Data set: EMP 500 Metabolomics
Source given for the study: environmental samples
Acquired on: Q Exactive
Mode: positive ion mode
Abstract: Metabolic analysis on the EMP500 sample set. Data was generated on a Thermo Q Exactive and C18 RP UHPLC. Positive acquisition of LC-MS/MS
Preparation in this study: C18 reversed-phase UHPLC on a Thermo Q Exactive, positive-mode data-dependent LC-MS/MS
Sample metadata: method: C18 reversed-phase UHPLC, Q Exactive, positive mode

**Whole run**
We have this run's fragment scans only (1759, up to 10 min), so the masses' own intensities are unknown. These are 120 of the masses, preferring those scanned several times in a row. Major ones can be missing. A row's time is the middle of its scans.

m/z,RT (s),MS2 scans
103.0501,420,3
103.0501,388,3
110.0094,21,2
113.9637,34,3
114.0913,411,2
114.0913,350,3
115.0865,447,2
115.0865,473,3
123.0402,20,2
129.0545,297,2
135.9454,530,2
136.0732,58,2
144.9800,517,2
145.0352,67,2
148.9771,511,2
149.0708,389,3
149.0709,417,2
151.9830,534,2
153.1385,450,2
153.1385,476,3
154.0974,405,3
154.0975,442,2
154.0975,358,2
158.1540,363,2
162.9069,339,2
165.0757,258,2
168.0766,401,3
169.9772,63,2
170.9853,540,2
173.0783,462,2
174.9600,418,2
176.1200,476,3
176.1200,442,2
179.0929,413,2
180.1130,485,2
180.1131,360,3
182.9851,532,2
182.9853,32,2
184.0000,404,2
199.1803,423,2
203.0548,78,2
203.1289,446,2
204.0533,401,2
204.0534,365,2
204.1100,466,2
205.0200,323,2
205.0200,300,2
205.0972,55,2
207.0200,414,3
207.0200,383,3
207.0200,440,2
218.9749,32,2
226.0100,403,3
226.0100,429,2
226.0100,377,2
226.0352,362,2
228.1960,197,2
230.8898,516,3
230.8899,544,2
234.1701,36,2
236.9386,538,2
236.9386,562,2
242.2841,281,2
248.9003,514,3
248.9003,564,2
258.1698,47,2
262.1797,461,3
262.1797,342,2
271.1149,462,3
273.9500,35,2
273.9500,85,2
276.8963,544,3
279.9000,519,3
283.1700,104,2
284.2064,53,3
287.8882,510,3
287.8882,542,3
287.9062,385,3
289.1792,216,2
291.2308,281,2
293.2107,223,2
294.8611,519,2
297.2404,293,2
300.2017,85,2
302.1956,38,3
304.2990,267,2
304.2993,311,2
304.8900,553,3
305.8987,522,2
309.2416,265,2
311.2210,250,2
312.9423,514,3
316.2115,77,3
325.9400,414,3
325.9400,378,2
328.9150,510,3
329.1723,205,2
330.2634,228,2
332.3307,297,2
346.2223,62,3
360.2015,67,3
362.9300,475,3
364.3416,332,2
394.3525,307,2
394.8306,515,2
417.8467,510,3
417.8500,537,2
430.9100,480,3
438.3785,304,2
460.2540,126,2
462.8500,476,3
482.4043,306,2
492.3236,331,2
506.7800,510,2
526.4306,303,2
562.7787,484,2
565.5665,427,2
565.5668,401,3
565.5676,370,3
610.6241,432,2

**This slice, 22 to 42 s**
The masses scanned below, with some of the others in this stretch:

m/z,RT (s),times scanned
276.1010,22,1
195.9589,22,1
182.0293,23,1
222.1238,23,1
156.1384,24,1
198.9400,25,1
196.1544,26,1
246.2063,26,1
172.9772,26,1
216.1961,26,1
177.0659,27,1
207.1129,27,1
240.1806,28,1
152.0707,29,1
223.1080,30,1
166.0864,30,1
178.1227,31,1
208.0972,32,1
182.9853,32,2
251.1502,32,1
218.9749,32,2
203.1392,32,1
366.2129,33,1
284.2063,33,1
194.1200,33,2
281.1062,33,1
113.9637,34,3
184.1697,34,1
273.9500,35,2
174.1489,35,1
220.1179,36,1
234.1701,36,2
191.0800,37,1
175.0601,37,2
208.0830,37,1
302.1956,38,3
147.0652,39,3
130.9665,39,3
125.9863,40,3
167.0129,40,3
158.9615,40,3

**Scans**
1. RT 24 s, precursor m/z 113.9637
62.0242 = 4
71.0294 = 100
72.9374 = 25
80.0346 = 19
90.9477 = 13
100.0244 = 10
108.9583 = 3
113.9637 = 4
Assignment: Likely iron adduct ion: FeC2H4NO+. A better scan would help confirm this.

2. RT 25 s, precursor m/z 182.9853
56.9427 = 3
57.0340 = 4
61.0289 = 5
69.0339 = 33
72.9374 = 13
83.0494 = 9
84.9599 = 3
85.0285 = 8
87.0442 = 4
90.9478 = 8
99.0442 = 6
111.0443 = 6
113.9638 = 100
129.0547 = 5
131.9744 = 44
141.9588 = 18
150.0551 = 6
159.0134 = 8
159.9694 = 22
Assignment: Likely inorganic or metal-containing ion.

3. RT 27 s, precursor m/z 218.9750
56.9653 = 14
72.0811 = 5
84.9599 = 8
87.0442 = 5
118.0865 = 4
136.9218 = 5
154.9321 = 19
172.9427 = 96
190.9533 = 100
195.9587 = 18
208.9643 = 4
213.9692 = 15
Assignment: Likely inorganic or metal-containing ion.

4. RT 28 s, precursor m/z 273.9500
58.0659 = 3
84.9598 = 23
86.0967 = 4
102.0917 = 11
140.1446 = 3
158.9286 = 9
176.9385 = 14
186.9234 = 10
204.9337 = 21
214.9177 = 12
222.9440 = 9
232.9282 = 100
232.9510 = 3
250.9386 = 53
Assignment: Likely inorganic or metal-containing ion.

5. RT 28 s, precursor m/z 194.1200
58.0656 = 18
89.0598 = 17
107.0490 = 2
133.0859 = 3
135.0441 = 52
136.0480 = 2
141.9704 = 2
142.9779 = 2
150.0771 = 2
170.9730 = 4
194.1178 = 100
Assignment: Ion C11H16NO2+, likely [M+H]+ of C11H15NO2; structure open.
Structure candidates for C11H15NO2 [M+H]+, most likely first:
Butyl 4-aminobenzoate, CCCCOC(=O)c1ccc(N)cc1: 0.20
pentyl pyridine-4-carboxylate, CCCCCOC(=O)c1ccncc1: 0.04
something else: 0.76
Assigned peaks:
m/z 58.0656 C3H8N+
m/z 107.0490 C7H7O+
m/z 135.0441 C8H7O2+
m/z 194.1178 C11H16NO2+ (precursor)

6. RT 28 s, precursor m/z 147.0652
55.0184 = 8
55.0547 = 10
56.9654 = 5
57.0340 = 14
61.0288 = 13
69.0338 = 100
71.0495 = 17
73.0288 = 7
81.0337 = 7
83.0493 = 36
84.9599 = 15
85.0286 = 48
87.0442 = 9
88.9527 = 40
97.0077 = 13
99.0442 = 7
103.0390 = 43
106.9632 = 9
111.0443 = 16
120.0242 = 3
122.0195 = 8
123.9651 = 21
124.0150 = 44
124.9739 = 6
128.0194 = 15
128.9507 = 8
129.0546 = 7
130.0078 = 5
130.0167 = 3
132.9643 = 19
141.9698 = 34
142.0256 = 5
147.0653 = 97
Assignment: Composition C6H11O4+; not identified further. Possibly formed in the source.
Assigned peaks:
m/z 55.0184 C3H3O+
m/z 55.0547 C4H7+
m/z 57.0340 C3H5O+
m/z 61.0288 C2H5O2+
m/z 69.0338 C4H5O+
m/z 71.0495 C4H7O+
m/z 73.0288 C3H5O2+
m/z 81.0337 C5H5O+
m/z 83.0493 C5H7O+
m/z 85.0286 C4H5O2+
m/z 87.0442 C4H7O2+
m/z 99.0442 C5H7O2+
m/z 103.0390 C4H7O3+
m/z 111.0443 C6H7O2+
m/z 129.0546 C6H9O3+
m/z 147.0653 C6H11O4+ (precursor)

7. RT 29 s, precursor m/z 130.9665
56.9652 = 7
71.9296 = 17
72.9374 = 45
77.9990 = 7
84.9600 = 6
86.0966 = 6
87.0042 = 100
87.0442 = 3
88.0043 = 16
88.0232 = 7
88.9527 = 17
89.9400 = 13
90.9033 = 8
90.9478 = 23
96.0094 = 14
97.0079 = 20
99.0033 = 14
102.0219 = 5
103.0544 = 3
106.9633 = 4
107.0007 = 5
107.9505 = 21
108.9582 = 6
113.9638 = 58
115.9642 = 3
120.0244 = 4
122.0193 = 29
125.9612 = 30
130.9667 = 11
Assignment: Likely iron adduct ion: FeC2H5NO2+.

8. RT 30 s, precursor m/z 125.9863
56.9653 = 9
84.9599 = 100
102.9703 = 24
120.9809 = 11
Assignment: Likely calcium adduct ion: CaC3H4NO2+.

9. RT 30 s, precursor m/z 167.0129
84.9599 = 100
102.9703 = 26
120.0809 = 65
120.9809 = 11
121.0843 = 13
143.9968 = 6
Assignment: Likely calcium adduct ion: CaC5H7N2O2+.

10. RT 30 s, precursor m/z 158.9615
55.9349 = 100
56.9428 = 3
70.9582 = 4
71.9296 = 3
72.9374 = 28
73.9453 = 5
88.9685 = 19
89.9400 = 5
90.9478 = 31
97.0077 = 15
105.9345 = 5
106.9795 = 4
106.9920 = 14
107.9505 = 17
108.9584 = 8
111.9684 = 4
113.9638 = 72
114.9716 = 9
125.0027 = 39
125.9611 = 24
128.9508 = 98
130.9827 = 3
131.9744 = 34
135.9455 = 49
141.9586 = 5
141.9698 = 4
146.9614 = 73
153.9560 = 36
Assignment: Likely salt cluster ion.

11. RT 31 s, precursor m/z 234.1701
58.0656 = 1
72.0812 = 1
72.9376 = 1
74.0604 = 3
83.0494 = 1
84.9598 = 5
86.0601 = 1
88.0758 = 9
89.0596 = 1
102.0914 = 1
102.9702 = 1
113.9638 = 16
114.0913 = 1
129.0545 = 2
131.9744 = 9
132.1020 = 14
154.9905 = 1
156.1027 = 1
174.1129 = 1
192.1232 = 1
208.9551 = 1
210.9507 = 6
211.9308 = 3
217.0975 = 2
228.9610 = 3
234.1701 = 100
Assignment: Composition C11H24NO4+; not identified further. A better scan would help confirm this.

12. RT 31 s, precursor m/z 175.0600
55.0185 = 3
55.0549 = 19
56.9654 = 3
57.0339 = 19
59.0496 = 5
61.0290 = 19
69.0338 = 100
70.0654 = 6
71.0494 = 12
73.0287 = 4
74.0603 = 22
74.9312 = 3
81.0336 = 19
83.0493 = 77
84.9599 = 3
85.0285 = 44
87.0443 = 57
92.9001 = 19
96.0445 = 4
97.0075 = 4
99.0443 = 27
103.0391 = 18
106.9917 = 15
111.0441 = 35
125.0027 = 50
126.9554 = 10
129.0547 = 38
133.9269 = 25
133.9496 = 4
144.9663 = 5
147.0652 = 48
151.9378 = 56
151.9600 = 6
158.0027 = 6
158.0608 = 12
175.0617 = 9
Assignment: Composition C7H11O5+; not identified further.
Structure candidates, most likely first:
O=COC1COC2C(O)COC12 as [M+H]+: 0.29
O=COC(CO)C1OCC(O)C1O as [M+H-H2O]+: 0.06
[2-(3,4-dihydroxyoxolan-2-yl)-2-hydroxyethyl] formate, O=COCC(O)C1OCC(O)C1O as [M+H-H2O]+: 0.03
something else: 0.62
Assigned peaks:
m/z 55.0549 C4H7+
m/z 57.0339 C3H5O+
m/z 59.0496 C3H7O+
m/z 61.0290 C2H5O2+
m/z 69.0338 C4H5O+
m/z 71.0494 C4H7O+
m/z 73.0287 C3H5O2+
m/z 81.0336 C5H5O+
m/z 83.0493 C5H7O+
m/z 85.0285 C4H5O2+
m/z 87.0443 C4H7O2+
m/z 99.0443 C5H7O2+
m/z 103.0391 C4H7O3+
m/z 111.0441 C6H7O2+
m/z 129.0547 C6H9O3+
m/z 147.0652 C6H11O4+
m/z 175.0617 C7H11O5+ (precursor)

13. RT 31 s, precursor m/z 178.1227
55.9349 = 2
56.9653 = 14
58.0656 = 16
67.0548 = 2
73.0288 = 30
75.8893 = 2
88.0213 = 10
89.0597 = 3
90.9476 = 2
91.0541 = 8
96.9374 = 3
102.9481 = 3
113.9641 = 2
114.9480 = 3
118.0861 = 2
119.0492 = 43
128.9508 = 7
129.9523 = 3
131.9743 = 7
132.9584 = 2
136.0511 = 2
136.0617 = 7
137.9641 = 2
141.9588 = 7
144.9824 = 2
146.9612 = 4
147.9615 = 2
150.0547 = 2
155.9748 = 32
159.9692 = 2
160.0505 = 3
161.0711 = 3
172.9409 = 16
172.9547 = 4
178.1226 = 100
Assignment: Ion formula probably C11H16NO+.

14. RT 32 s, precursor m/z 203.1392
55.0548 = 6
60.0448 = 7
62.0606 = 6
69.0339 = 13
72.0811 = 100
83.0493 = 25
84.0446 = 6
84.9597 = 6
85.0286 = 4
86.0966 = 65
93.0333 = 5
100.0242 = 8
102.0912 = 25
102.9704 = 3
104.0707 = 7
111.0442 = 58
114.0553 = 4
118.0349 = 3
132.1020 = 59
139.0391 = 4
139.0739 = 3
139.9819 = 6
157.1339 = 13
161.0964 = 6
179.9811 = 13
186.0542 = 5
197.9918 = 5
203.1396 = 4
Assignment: Ion C9H19N2O3+, likely [M+H]+ of C9H18N2O3; structure open.
Structure candidates for C9H18N2O3 [M+H]+, most likely first:
Ala-Ile, CCC(C)C(NC(=O)C(C)N)C(=O)O: 0.22
Ala-Leu, CC(C)CC(NC(=O)C(C)N)C(=O)O: 0.09
something else: 0.69
Assigned peaks:
m/z 55.0548 C4H7+
m/z 60.0448 C2H6NO+
m/z 62.0606 C2H8NO+
m/z 69.0339 C4H5O+
m/z 72.0811 C4H10N+
m/z 83.0493 C5H7O+
m/z 84.0446 C4H6NO+
m/z 85.0286 C4H5O2+
m/z 86.0966 C5H12N+
m/z 93.0333 C6H5O+
m/z 102.0912 C5H12NO+
m/z 104.0707 C4H10NO2+
m/z 111.0442 C6H7O2+
m/z 132.1020 C6H14NO2+
m/z 157.1339 C8H17N2O+
m/z 203.1396 C9H19N2O3+ (precursor)

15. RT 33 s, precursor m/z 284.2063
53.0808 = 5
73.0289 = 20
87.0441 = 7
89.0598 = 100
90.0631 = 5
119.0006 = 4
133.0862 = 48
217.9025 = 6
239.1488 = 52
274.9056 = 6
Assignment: Ion C12H30NO6+, likely [M+NH4]+ of C12H26O6; structure open. Class: Organooxygen compounds.
Structure candidates for C12H26O6 [M+NH4]+, most likely first:
3,6,9,12,15-Pentaoxaheptadecan-1-ol, CCOCCOCCOCCOCCOCCO: 0.54
something else: 0.46
Assigned peaks:
m/z 73.0289 C3H5O2+
m/z 87.0441 C4H7O2+
m/z 89.0598 C4H9O2+
m/z 133.0862 C6H13O3+
m/z 239.1488 C10H23O6+

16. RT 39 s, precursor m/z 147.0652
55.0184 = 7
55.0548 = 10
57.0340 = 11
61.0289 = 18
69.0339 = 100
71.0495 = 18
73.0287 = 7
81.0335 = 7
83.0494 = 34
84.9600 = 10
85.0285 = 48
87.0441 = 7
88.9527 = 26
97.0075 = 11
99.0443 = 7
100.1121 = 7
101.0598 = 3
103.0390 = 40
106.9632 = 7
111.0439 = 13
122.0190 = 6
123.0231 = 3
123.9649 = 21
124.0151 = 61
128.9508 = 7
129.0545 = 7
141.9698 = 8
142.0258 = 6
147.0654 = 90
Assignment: Composition C6H11O4+; not identified further. Possibly formed in the source.
Assigned peaks:
m/z 55.0184 C3H3O+
m/z 55.0548 C4H7+
m/z 57.0340 C3H5O+
m/z 61.0289 C2H5O2+
m/z 69.0339 C4H5O+
m/z 71.0495 C4H7O+
m/z 73.0287 C3H5O2+
m/z 81.0335 C5H5O+
m/z 83.0494 C5H7O+
m/z 85.0285 C4H5O2+
m/z 87.0441 C4H7O2+
m/z 99.0443 C5H7O2+
m/z 103.0390 C4H7O3+
m/z 111.0439 C6H7O2+
m/z 129.0545 C6H9O3+
m/z 147.0654 C6H11O4+ (precursor)

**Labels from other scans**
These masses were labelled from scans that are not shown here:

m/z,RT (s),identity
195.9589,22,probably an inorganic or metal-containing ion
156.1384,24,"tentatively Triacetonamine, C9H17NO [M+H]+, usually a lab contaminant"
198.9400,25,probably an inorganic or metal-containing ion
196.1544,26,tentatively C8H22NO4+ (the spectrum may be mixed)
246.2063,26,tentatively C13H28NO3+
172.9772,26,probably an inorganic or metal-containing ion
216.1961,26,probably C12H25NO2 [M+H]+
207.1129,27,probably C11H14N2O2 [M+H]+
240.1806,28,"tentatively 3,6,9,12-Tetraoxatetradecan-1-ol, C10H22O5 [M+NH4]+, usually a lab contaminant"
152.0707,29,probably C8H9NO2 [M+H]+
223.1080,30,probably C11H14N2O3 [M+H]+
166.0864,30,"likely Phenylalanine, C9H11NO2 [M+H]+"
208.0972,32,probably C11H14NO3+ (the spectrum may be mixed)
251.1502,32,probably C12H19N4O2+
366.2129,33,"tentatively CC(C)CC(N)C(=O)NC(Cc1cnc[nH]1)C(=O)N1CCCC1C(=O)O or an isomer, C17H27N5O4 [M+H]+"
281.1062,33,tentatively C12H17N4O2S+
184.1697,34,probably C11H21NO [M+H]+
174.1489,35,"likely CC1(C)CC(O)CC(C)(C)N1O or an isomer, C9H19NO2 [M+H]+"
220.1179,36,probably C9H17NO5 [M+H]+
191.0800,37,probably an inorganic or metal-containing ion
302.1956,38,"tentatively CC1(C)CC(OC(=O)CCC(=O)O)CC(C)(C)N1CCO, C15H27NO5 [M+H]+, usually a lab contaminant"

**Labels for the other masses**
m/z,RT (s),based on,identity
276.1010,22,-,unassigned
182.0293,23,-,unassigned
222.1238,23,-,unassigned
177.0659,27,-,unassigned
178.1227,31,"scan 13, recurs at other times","tentatively C11H16NO+ (perhaps background, or a peak's tail)"
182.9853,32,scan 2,probably an inorganic or metal-containing ion
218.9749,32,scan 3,probably an inorganic or metal-containing ion
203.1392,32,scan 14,probably C9H18N2O3 [M+H]+
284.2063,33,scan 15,probably C12H26O6 [M+NH4]+
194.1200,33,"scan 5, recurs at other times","probably C11H15NO2 [M+H]+ (perhaps background, or a peak's tail)"
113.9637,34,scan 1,probably an iron adduct ion
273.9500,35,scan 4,probably an inorganic or metal-containing ion
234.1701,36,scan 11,probably C11H24NO4+
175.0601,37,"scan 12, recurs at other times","C7H11O5+ (perhaps background, or a peak's tail)"
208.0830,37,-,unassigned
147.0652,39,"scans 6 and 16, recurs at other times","C6H11O4+ (perhaps background, or a peak's tail)"
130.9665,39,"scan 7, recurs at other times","probably an iron adduct ion (perhaps background, or a peak's tail)"
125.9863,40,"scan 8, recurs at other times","probably a calcium adduct ion (perhaps background, or a peak's tail)"
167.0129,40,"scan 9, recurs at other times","probably a calcium adduct ion (perhaps background, or a peak's tail)"
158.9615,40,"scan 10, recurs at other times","probably a salt cluster ion (perhaps background, or a peak's tail)"